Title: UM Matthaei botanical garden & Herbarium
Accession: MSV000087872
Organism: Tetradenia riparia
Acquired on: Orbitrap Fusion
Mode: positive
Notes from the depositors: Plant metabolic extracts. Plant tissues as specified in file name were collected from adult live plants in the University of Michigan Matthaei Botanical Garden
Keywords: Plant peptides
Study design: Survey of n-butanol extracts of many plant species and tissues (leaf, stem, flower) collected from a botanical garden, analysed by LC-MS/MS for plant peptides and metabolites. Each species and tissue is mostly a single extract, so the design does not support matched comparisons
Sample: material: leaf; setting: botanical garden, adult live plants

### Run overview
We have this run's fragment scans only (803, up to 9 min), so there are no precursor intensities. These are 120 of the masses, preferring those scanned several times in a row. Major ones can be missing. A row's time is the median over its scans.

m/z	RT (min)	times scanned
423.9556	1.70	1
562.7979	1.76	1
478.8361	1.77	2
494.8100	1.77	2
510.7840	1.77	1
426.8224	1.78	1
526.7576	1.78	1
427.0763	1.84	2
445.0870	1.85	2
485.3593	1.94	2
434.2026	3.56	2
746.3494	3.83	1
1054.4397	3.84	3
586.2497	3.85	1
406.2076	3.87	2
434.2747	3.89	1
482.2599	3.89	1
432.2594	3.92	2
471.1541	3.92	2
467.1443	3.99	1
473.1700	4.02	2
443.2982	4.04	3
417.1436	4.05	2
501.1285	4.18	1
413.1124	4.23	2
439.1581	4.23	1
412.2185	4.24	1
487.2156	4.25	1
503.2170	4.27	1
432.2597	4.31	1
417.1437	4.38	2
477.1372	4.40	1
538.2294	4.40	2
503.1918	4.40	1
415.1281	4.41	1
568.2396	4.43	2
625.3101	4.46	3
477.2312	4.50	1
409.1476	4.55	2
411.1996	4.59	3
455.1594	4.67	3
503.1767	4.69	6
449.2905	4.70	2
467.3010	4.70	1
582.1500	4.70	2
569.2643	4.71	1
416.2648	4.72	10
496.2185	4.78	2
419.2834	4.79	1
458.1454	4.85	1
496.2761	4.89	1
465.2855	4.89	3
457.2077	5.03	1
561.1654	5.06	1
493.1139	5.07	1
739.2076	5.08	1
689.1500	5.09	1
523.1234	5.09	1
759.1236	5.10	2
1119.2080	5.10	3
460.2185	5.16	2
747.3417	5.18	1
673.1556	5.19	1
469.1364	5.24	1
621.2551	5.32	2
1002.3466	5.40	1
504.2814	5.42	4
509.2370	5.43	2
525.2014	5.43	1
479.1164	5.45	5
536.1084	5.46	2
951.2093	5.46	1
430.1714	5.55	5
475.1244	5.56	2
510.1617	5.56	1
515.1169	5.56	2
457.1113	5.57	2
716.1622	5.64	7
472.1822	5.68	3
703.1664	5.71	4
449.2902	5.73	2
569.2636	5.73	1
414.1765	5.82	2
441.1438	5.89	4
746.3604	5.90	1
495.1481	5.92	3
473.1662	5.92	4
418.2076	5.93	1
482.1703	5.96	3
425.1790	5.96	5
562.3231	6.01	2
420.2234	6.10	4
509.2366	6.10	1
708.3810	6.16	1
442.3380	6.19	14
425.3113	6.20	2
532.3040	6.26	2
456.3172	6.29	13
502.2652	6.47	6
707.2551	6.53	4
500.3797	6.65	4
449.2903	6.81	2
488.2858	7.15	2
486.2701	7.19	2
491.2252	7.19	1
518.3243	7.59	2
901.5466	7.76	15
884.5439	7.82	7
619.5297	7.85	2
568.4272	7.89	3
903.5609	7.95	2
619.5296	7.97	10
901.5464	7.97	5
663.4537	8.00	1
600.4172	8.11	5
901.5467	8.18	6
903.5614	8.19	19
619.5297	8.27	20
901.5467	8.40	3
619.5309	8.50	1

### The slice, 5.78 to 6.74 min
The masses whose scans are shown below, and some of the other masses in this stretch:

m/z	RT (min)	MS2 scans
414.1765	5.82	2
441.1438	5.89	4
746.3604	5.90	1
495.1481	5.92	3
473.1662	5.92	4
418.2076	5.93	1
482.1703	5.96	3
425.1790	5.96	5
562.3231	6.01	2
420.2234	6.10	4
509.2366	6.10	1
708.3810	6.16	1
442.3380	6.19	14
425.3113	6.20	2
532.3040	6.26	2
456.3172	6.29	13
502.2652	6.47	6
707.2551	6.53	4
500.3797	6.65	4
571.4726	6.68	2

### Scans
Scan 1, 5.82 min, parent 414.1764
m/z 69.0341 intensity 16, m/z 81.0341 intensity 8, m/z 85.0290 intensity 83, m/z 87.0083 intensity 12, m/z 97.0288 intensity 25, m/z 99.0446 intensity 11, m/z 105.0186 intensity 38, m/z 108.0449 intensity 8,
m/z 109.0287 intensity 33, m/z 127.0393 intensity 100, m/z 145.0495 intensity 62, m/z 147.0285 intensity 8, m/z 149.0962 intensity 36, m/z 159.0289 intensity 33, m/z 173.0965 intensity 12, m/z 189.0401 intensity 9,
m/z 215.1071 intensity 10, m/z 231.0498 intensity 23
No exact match. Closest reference: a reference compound, Cc1cc(OC2OC(COC(=O)CC(=O)O)C(O)C(O)C2O)c(C(C)C)cc1O ([M+NH4]+ 432.1864), shifted by -18.0106 (-H2O). That gives C19H28NO9+. The scaffold is a hypothesis.
Peaks:
- 231.0498 C9H11O7+
- 189.0401 C7H9O6+
- 173.0965 C12H13O+
- 159.0289 C6H7O5+
- 149.0962 C10H13O+
- 147.0285 C5H7O5+
- 145.0495 C6H9O4+
- 127.0393 C6H7O3+
- 109.0287 C6H5O2+
- 108.0449 C6H6NO+
- 105.0186 C3H5O4+
- 99.0446 C5H7O2+
- 97.0288 C5H5O2+
- 87.0083 C3H3O3+
- 85.0290 C4H5O2+
- 81.0341 C5H5O+
- 69.0341 C4H5O+

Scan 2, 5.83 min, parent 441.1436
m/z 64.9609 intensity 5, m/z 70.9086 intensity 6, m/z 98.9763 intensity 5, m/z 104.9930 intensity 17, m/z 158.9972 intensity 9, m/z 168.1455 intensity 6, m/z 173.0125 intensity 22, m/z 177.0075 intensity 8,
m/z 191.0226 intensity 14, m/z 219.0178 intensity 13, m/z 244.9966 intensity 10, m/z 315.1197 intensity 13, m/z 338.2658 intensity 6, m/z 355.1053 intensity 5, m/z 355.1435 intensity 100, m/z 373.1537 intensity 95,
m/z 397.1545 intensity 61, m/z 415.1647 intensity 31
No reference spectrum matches. Tentative formulas, best first: C17H31O9P2+ 0.73; C18H25N4O7S+ 0.27. The first would be C17H30O9P2 as [M+H]+. Assuming C17H31O9P2+: assigned ions: 397.1545 C16H31O7P2+, 355.1435 C14H29O6P2+, 244.9966 C5H11O7P2+, 219.0178 C4H13O6P2+, 191.0226 C3H13O5P2+, 177.0075 C2H11O5P2+, 173.0125 C3H11O4P2+, 158.9972 C2H9O4P2+. Losses from the precursor: CO2 to 397.1545, C3H2O3 to 355.1435.

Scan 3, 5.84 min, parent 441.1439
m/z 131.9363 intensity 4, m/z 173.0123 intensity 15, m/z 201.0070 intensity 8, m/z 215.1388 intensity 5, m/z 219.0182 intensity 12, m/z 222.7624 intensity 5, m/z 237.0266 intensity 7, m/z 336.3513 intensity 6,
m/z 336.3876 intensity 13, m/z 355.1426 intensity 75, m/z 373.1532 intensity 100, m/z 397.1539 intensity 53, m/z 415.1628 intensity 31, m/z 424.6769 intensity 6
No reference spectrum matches. Tentative formulas, best first: C18H25N4O7S+ 0.21. Losses from the precursor: CO2 to 397.1539, C3H2O3 to 355.1426.

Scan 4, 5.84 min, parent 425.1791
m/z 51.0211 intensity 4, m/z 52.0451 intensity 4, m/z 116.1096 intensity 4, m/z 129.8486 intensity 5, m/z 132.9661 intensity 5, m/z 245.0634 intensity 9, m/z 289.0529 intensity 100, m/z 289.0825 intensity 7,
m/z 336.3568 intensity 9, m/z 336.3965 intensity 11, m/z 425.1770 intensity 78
Likely formula C19H30O9 ([M+Na]+, ion C19H30NaO9+). This scan alone may not settle the call. Estimated probability 0.92.
Peaks:
- 425.1770 C19H30NaO9+ (precursor)
- 289.0529 C9H14NaO9+
- 245.0634 C8H14NaO7+

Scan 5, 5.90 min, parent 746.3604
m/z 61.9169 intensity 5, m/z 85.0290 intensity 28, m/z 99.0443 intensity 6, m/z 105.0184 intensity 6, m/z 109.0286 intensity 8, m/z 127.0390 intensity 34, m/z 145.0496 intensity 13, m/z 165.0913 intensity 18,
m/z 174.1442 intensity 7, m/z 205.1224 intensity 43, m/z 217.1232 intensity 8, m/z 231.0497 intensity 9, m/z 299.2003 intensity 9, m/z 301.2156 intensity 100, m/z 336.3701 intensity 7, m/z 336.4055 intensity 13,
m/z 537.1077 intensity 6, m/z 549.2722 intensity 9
Likely formula C35H52O16 ([M+NH4]+, ion C35H56NO16+). Estimated probability 0.96. Likely class: Prenol lipids.
Peaks:
- 301.2156 C20H29O2+
- 299.2003 C20H27O2+
- 231.0497 C9H11O7+
- 217.1232 C14H17O2+
- 205.1224 C13H17O2+
- 165.0913 C10H13O2+
- 145.0496 C6H9O4+
- 127.0390 C6H7O3+
- 109.0286 C6H5O2+
- 105.0184 C3H5O4+
- 99.0443 C5H7O2+
- 85.0290 C4H5O2+

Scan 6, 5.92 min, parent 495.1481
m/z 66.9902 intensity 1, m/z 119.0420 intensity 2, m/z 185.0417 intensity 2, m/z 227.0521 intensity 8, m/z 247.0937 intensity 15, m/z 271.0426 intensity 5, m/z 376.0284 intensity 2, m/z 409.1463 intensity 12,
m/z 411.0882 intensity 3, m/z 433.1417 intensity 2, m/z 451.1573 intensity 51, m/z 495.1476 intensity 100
Likely formula C21H28O12 ([M+Na]+, ion C21H28NaO12+). Estimated probability 0.99.
Peaks:
- 495.1476 C21H28NaO12+ (precursor)
- 451.1573 C20H28NaO10+
- 411.0882 C16H20NaO11+
- 409.1463 C18H26NaO9+
- 271.0426 C9H12NaO8+
- 247.0937 C12H16NaO4+
- 227.0521 C8H12NaO6+

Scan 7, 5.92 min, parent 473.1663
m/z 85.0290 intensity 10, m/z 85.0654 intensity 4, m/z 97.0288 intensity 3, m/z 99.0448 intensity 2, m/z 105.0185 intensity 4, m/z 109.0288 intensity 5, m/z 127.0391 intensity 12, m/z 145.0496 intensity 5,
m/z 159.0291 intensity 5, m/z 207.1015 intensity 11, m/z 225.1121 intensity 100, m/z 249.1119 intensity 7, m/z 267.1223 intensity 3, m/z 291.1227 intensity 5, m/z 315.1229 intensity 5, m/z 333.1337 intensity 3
Appears at about the same time as scan 6, and together they fit one molecule, C21H28O12, as [M+Na]+ there and [M+H]+ here. The ion is then C21H29O12+.
Peaks:
- 315.1229 C18H19O5+
- 291.1227 C16H19O5+
- 249.1119 C14H17O4+
- 225.1121 C12H17O4+
- 207.1015 C12H15O3+
- 159.0291 C6H7O5+
- 145.0496 C6H9O4+
- 127.0391 C6H7O3+
- 109.0288 C6H5O2+
- 85.0654 C5H9O+
- 85.0290 C4H5O2+

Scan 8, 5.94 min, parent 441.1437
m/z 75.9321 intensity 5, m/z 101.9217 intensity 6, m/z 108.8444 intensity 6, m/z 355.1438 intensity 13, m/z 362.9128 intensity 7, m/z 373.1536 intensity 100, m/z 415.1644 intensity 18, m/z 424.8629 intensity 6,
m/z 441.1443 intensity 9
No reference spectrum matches. Tentative formulas, best first: C17H31O9P2+ 0.22; C26H21N2O5+ 0.17. Losses from the precursor: C3H2O3 to 355.1438.

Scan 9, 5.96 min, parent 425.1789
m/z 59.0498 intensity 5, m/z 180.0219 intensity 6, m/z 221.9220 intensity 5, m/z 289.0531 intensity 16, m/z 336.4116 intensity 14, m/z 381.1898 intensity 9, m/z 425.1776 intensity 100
Likely formula C19H30O9 ([M+Na]+, ion C19H30NaO9+). This scan alone may not settle the call. Estimated probability 0.83.
Chance of each structure for C19H30O9 [M+Na]+:
- C=CC(C)(CCC=C(C)C)OC1OC(COC(=O)CC(=O)O)C(O)C(O)C1O, p=40%
- CC(C)=CCCC(C)=CCOC1OC(COC(=O)CC(=O)O)C(O)C(O)C1O, p=14%
- not listed, p=46%
Peaks:
- 425.1776 C19H30NaO9+ (precursor)
- 381.1898 C18H30NaO7+
- 289.0531 C9H14NaO9+
- 59.0498 C3H7O+

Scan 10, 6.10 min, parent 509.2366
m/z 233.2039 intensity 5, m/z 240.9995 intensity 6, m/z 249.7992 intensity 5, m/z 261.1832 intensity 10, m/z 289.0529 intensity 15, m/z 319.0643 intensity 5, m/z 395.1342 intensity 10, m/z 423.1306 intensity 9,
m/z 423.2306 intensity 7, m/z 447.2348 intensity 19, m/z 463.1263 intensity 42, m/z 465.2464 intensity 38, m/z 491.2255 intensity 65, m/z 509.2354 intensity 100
Likely formula C24H38O10 ([M+Na]+, ion C24H38NaO10+). Estimated probability 0.72.
Peaks:
- 509.2354 C24H38NaO10+ (precursor)
- 491.2255 C24H36NaO9+
- 465.2464 C23H38NaO8+
- 447.2348 C23H36NaO7+
- 319.0643 C10H16NaO10+
- 289.0529 C9H14NaO9+
- 261.1832 C15H26NaO2+

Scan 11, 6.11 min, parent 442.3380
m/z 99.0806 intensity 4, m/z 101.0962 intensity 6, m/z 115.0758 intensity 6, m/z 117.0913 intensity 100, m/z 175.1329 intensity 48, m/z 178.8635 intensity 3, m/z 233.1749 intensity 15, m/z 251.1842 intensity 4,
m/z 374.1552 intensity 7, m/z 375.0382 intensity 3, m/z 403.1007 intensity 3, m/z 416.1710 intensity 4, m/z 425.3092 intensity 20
Likely PPG (7), CC(O)COC(C)COC(C)COC(C)COC(C)COC(C)COC(C)CO (C21H44O8, [M+NH4]+). Estimated probability 0.76. Likely class: Organooxygen compounds.
Chance of each structure for C21H44O8 [M+NH4]+:
- PPG (7), CC(O)COC(C)COC(C)COC(C)COC(C)COC(C)COC(C)CO, p=76%
- CC(O)COCC(C)OCC(C)OCC(C)OCC(C)OCC(C)OCC(C)O, p=4%
- not listed, p=20%
Peaks:
- 425.3092 C21H45O8+
- 233.1749 C12H25O4+
- 175.1329 C9H19O3+
- 117.0913 C6H13O2+
- 115.0758 C6H11O2+
- 101.0962 C6H13O+
- 99.0806 C6H11O+

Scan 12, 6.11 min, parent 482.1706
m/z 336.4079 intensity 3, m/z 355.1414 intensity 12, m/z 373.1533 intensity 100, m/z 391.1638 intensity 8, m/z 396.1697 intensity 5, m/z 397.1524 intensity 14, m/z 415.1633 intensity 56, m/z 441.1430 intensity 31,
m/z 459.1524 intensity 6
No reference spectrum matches. No confident formula.

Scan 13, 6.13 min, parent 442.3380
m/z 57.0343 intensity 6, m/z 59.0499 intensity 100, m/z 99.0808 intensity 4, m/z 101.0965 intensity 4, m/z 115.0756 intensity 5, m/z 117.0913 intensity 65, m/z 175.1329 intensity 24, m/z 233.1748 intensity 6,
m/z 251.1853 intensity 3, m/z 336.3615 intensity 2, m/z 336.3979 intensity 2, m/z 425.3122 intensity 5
Likely PPG (7), CC(O)COC(C)COC(C)COC(C)COC(C)COC(C)COC(C)CO (C21H44O8, [M+NH4]+). Estimated probability 0.86. Likely class: Organooxygen compounds.
Chance of each structure for C21H44O8 [M+NH4]+:
- PPG (7), CC(O)COC(C)COC(C)COC(C)COC(C)COC(C)COC(C)CO, p=86%
- CC(O)COCC(C)OCC(C)OCC(C)OCC(C)OCC(C)OCC(C)O, p=3%
- not listed, p=11%
Peaks:
- 425.3122 C21H45O8+
- 233.1748 C12H25O4+
- 175.1329 C9H19O3+
- 117.0913 C6H13O2+
- 115.0756 C6H11O2+
- 59.0499 C3H7O+
- 57.0343 C3H5O+

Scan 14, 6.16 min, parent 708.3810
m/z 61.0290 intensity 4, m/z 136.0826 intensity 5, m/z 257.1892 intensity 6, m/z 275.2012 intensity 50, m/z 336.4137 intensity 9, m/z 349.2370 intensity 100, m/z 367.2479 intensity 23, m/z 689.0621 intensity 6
Likely formula C33H54O15 ([M+NH4]+, ion C33H58NO15+). Estimated probability 0.97. Likely class: Fatty Acyls.
Chance of each structure for C33H54O15 [M+NH4]+:
- CCC=CCC1C(=O)C=CC1CCCCCCCC(=O)OC(CO)COC1OC(COC2OC(CO)C(O)C(O)C2O)C(O)C(O)C1O, p=11%
- CCC=CCC1C(=O)C=CC1CCCCCCCC(=O)OCC(O)COC1OC(COC2OC(CO)C(O)C(O)C2O)C(O)C(O)C1O (in silico), p=4%
- not listed, p=85%
Peaks:
- 367.2479 C21H35O5+
- 349.2370 C21H33O4+
- 275.2012 C18H27O2+
- 257.1892 C18H25O+
- 61.0290 C2H5O2+

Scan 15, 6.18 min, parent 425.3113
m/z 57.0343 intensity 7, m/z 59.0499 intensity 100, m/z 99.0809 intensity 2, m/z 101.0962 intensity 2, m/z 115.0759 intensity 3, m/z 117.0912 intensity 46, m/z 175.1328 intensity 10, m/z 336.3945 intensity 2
Comes out with scan 11, and together they fit one molecule, C21H44O8, as [M+NH4]+ there and [M+H]+ here. Neutral formula C21H44O8 ([M+H]+); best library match PPG (7), SMILES CC(O)COC(C)COC(C)COC(C)COC(C)COC(C)COC(C)CO. (Organic oxygen compounds > Organooxygen compounds).
Peaks:
- 175.1328 C9H19O3+
- 117.0912 C6H13O2+
- 115.0759 C6H11O2+
- 99.0809 C6H11O+
- 59.0499 C3H7O+
- 57.0343 C3H5O+

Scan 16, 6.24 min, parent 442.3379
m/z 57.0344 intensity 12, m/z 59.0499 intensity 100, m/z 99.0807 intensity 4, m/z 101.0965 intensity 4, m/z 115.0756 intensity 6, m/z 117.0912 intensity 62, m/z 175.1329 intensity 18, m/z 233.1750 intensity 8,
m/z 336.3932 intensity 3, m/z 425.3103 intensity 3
Likely PPG (7), CC(O)COC(C)COC(C)COC(C)COC(C)COC(C)COC(C)CO (C21H44O8, [M+NH4]+). Estimated probability 0.86. Likely class: Organooxygen compounds.
Chance of each structure for C21H44O8 [M+NH4]+:
- PPG (7), CC(O)COC(C)COC(C)COC(C)COC(C)COC(C)COC(C)CO, p=86%
- CC(O)COCC(C)OCC(C)OCC(C)OCC(C)OCC(C)OCC(C)O, p=3%
- not listed, p=11%
Peaks:
- 233.1750 C12H25O4+
- 175.1329 C9H19O3+
- 117.0912 C6H13O2+
- 115.0756 C6H11O2+
- 59.0499 C3H7O+
- 57.0344 C3H5O+

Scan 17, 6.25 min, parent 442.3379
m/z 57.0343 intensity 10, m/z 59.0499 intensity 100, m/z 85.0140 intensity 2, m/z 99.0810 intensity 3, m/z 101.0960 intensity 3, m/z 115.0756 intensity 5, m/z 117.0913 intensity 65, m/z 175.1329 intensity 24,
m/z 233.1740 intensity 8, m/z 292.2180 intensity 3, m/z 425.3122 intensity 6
Likely PPG (7), CC(O)COC(C)COC(C)COC(C)COC(C)COC(C)COC(C)CO (C21H44O8, [M+NH4]+). Estimated probability 0.86. Likely class: Organooxygen compounds.
Chance of each structure for C21H44O8 [M+NH4]+:
- PPG (7), CC(O)COC(C)COC(C)COC(C)COC(C)COC(C)COC(C)CO, p=86%
- CC(O)COCC(C)OCC(C)OCC(C)OCC(C)OCC(C)OCC(C)O, p=3%
- not listed, p=11%
Peaks:
- 425.3122 C21H45O8+
- 233.1740 C12H25O4+
- 175.1329 C9H19O3+
- 117.0913 C6H13O2+
- 115.0756 C6H11O2+
- 59.0499 C3H7O+
- 57.0343 C3H5O+

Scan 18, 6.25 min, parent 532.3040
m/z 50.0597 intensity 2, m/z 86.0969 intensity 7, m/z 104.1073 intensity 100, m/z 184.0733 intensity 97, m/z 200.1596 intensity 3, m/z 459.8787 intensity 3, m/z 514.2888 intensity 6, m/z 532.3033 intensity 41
Probably PC 18:3, C26H46NO8P, as [M+H]+. Estimated probability 0.74.
Peaks:
- 532.3033 C26H47NO8P+ (precursor)
- 184.0733 C5H15NO4P+
- 104.1073 C5H14NO+
- 86.0969 C5H12N+

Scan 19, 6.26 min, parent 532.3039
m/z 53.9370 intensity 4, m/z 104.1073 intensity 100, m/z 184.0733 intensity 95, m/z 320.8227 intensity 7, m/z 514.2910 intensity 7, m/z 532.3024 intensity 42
Probably PC 18:3, C26H46NO8P, as [M+H]+. Estimated probability 0.74.
Peaks:
- 532.3024 C26H47NO8P+ (precursor)
- 514.2910 C26H45NO7P+
- 184.0733 C5H15NO4P+
- 104.1073 C5H14NO+

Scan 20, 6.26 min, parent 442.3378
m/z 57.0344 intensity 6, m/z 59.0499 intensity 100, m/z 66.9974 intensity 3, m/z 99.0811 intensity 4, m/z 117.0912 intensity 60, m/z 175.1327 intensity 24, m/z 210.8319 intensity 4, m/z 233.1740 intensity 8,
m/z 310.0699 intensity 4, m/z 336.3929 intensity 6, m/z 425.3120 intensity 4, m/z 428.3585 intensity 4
Likely PPG (7), CC(O)COC(C)COC(C)COC(C)COC(C)COC(C)COC(C)CO (C21H44O8, [M+NH4]+). Estimated probability 0.85. Likely class: Organooxygen compounds.
Chance of each structure for C21H44O8 [M+NH4]+:
- PPG (7), CC(O)COC(C)COC(C)COC(C)COC(C)COC(C)COC(C)CO, p=85%
- CC(O)COCC(C)OCC(C)OCC(C)OCC(C)OCC(C)OCC(C)O, p=3%
- not listed, p=12%
Peaks:
- 425.3120 C21H45O8+
- 233.1740 C12H25O4+
- 175.1327 C9H19O3+
- 117.0912 C6H13O2+
- 59.0499 C3H7O+
- 57.0344 C3H5O+

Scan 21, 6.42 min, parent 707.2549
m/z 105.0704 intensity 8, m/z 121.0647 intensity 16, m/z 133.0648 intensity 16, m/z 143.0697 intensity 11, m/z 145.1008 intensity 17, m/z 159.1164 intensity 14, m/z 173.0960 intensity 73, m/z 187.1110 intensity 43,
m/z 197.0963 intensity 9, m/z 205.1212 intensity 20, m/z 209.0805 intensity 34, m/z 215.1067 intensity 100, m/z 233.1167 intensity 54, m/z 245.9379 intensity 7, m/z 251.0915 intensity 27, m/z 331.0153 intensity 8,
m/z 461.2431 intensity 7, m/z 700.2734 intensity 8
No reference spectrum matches. No confident formula. Low-mass fragments fit 159.1164 C12H15+, 145.1008 C11H13+, 105.0704 C8H9+.

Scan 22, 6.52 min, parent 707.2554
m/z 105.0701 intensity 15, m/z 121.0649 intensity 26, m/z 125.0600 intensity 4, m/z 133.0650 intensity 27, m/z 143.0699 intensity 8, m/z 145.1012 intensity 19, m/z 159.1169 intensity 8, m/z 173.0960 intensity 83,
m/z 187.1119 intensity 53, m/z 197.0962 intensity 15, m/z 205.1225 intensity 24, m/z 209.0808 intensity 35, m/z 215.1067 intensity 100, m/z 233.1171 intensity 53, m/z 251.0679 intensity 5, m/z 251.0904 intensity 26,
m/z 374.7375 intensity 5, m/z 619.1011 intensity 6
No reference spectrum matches. Tentative formulas, best first: C34H43O16+ 0.86. The first would be C34H42O16 as [M+H]+. Assuming C34H43O16+: fragments: 251.0904 C13H15O5+, 233.1171 C14H17O3+, 215.1067 C14H15O2+, 209.0808 C11H13O4+, 205.1225 C13H17O2+, 197.0962 C14H13O+, 187.1119 C13H15O+, 173.0960 C12H13O+, 159.1169 C12H15+, 145.1012 C11H13+, 143.0699 C7H11O3+, 133.0650 C9H9O+, 125.0600 C7H9O2+, 121.0649 C8H9O+, 105.0701 C8H9+.

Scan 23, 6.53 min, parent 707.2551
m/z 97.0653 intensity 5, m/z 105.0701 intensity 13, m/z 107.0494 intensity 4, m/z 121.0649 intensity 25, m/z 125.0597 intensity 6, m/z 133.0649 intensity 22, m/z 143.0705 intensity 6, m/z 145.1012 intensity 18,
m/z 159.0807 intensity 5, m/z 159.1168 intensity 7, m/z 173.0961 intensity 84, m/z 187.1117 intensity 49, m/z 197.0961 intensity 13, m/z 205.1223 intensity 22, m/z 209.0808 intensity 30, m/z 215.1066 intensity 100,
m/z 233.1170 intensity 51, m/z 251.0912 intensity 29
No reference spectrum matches. Tentative formulas, best first: C34H43O16+ 0.88. The first would be C34H42O16 as [M+H]+. Assuming C34H43O16+: fragment formulas: 251.0912 C13H15O5+, 233.1170 C14H17O3+, 215.1066 C14H15O2+, 209.0808 C11H13O4+, 205.1223 C13H17O2+, 197.0961 C14H13O+, 187.1117 C13H15O+, 173.0961 C12H13O+, 159.1168 C12H15+, 159.0807 C11H11O+, 145.1012 C11H13+, 143.0705 C7H11O3+, 133.0649 C9H9O+, 125.0597 C7H9O2+, 121.0649 C8H9O+, 107.0494 C7H7O+, 105.0701 C8H9+, 97.0653 C6H9O+.

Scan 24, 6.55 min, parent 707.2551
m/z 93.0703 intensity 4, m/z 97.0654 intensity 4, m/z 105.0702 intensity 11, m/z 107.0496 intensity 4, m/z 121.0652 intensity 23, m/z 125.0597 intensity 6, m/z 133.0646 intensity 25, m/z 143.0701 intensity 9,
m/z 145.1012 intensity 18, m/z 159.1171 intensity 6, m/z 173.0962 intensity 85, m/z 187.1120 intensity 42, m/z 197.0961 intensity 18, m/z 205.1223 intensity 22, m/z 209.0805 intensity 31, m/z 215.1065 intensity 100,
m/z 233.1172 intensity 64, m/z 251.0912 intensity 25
Ion formula probably C35H39N4O12+. This ion alone may not settle the call. Estimated probability 0.54.
Peaks:
- 251.0912 C13H15O5+
- 233.1172 C14H17O3+
- 215.1065 C14H15O2+
- 209.0805 C11H13O4+
- 205.1223 C13H17O2+
- 197.0961 C14H13O+
- 187.1120 C13H15O+
- 173.0962 C12H13O+
- 159.1171 C12H15+
- 145.1012 C11H13+
- 143.0701 C7H11O3+
- 133.0646 C9H9O+
- 125.0597 C7H9O2+
- 121.0652 C8H9O+
- 107.0496 C7H7O+
- 105.0702 C8H9+
- 97.0654 C6H9O+
- 93.0703 C7H9+

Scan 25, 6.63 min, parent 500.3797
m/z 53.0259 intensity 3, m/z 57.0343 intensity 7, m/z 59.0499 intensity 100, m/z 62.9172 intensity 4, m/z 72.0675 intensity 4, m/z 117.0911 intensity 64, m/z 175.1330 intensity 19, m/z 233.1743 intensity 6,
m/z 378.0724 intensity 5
Likely PPG (8), CC(O)COC(C)COC(C)COC(C)COC(C)COC(C)COC(C)COC(C)CO (C24H50O9, [M+NH4]+). Estimated probability 0.72. Likely class: Organooxygen compounds.
Chance of each structure for C24H50O9 [M+NH4]+:
- PPG (8), CC(O)COC(C)COC(C)COC(C)COC(C)COC(C)COC(C)COC(C)CO, p=72%
- CC(O)COC(C)COC(C)COC(C)COCC(C)OCC(C)OCC(C)OCC(C)O, p=6%
- not listed, p=22%
Peaks:
- 233.1743 C12H25O4+
- 175.1330 C9H19O3+
- 117.0911 C6H13O2+
- 59.0499 C3H7O+
- 57.0343 C3H5O+

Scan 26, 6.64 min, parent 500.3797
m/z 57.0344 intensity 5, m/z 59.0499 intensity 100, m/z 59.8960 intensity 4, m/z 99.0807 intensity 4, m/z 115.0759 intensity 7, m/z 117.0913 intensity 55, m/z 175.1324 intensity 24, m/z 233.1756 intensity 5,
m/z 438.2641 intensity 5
Likely PPG (8), CC(O)COC(C)COC(C)COC(C)COC(C)COC(C)COC(C)COC(C)CO (C24H50O9, [M+NH4]+). Estimated probability 0.72. Likely class: Organooxygen compounds.
Chance of each structure for C24H50O9 [M+NH4]+:
- PPG (8), CC(O)COC(C)COC(C)COC(C)COC(C)COC(C)COC(C)COC(C)CO, p=72%
- CC(O)COC(C)COC(C)COC(C)COCC(C)OCC(C)OCC(C)OCC(C)O, p=6%
- not listed, p=22%
Peaks:
- 233.1756 C12H25O4+
- 175.1324 C9H19O3+
- 117.0913 C6H13O2+
- 115.0759 C6H11O2+
- 99.0807 C6H11O+
- 59.0499 C3H7O+
- 57.0344 C3H5O+

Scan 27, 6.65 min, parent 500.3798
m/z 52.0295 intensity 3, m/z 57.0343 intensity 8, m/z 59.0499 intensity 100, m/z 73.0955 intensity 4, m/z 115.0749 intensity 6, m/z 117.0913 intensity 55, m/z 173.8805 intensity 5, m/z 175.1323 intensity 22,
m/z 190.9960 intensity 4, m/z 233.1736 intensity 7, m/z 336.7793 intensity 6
Likely PPG (8), CC(O)COC(C)COC(C)COC(C)COC(C)COC(C)COC(C)COC(C)CO (C24H50O9, [M+NH4]+). Estimated probability 0.72. Likely class: Organooxygen compounds.
Chance of each structure for C24H50O9 [M+NH4]+:
- PPG (8), CC(O)COC(C)COC(C)COC(C)COC(C)COC(C)COC(C)COC(C)CO, p=72%
- CC(O)COC(C)COC(C)COC(C)COCC(C)OCC(C)OCC(C)OCC(C)O, p=6%
- not listed, p=22%
Peaks:
- 175.1323 C9H19O3+
- 117.0913 C6H13O2+
- 115.0749 C6H11O2+
- 59.0499 C3H7O+
- 57.0343 C3H5O+

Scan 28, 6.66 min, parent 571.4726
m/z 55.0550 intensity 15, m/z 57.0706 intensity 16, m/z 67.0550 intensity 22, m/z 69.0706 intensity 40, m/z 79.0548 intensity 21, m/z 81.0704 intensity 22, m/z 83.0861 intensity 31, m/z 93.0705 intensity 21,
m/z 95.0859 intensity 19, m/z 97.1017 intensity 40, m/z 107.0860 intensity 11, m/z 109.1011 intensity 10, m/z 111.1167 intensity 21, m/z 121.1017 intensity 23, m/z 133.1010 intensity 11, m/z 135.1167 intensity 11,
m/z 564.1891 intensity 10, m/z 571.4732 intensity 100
Ion formula probably C37H63O4+.
Peaks:
- 571.4732 C37H63O4+ (precursor)
- 135.1167 C10H15+
- 133.1010 C10H13+
- 121.1017 C9H13+
- 111.1167 C8H15+
- 109.1011 C8H13+
- 107.0860 C8H11+
- 97.1017 C7H13+
- 95.0859 C7H11+
- 93.0705 C7H9+
- 83.0861 C6H11+
- 81.0704 C6H9+
- 79.0548 C6H7+
- 69.0706 C5H9+
- 67.0550 C5H7+
- 57.0706 C4H9+
- 55.0550 C4H7+

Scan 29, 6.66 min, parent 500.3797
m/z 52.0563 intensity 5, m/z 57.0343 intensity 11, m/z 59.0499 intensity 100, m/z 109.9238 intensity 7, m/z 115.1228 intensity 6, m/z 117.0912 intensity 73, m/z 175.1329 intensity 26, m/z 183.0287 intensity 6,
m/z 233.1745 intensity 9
Likely PPG (8), CC(O)COC(C)COC(C)COC(C)COC(C)COC(C)COC(C)COC(C)CO (C24H50O9, [M+NH4]+). Estimated probability 0.72. Likely class: Organooxygen compounds.
Chance of each structure for C24H50O9 [M+NH4]+:
- PPG (8), CC(O)COC(C)COC(C)COC(C)COC(C)COC(C)COC(C)COC(C)CO, p=72%
- CC(O)COC(C)COC(C)COC(C)COCC(C)OCC(C)OCC(C)OCC(C)O, p=6%
- not listed, p=22%
Peaks:
- 233.1745 C12H25O4+
- 175.1329 C9H19O3+
- 117.0912 C6H13O2+
- 59.0499 C3H7O+
- 57.0343 C3H5O+

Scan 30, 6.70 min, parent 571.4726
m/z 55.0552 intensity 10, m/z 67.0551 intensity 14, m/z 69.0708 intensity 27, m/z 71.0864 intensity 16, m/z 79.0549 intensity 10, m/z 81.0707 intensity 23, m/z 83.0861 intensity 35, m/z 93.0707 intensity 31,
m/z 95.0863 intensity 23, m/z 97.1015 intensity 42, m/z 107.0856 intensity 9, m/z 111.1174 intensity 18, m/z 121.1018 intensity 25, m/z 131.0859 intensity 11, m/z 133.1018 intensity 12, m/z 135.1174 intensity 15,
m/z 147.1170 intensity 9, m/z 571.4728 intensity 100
Ion formula probably C37H63O4+.
Peaks:
- 571.4728 C37H63O4+ (precursor)
- 147.1170 C11H15+
- 135.1174 C10H15+
- 133.1018 C10H13+
- 131.0859 C10H11+
- 121.1018 C9H13+
- 111.1174 C8H15+
- 107.0856 C8H11+
- 97.1015 C7H13+
- 95.0863 C7H11+
- 93.0707 C7H9+
- 83.0861 C6H11+
- 81.0707 C6H9+
- 79.0549 C6H7+
- 71.0864 C5H11+
- 69.0708 C5H9+
- 67.0551 C5H7+
- 55.0552 C4H7+

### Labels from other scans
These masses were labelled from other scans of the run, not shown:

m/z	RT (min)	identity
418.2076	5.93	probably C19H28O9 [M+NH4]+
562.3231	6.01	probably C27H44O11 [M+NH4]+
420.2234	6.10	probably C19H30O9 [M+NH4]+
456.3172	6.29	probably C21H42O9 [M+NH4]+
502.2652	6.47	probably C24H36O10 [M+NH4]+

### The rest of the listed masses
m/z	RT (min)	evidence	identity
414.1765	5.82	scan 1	C19H28NO9+
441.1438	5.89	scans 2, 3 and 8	unassigned
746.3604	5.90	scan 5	probably C35H52O16 [M+NH4]+
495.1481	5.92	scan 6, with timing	probably [M+Na]+ of the molecule that gives 473.1662 (C21H28O12)
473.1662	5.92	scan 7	probably C21H28O12 [M+H]+
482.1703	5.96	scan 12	unassigned
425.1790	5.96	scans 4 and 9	probably C19H30O9 [M+Na]+
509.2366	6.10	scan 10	probably C24H38O10 [M+Na]+
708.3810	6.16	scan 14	probably C33H54O15 [M+NH4]+
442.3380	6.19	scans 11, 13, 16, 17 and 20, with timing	probably [M+NH4]+ of the molecule that gives 425.3113 (putatively PPG (7)), usually a lab contaminant
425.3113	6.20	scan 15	putatively PPG (7), C21H44O8 [M+H]+, usually a lab contaminant
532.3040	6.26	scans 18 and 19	likely PC 18:3, C26H46NO8P [M+H]+
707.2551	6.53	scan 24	tentatively C35H39N4O12+
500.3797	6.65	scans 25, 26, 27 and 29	likely PPG (8), C24H50O9 [M+NH4]+, usually a lab contaminant
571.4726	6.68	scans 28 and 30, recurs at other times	tentatively C37H63O4+ (perhaps background, or a peak's tail)

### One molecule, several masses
- At 5.92 min, 2 masses probably come from one molecule, C21H28O12: 473.1662 [M+H]+ and 495.1481 [M+Na]+.
- At 6.20 min, 2 masses probably come from one molecule, putatively PPG (7) (C21H44O8), usually a lab contaminant: 425.3113 [M+H]+ and 442.3380 [M+NH4]+.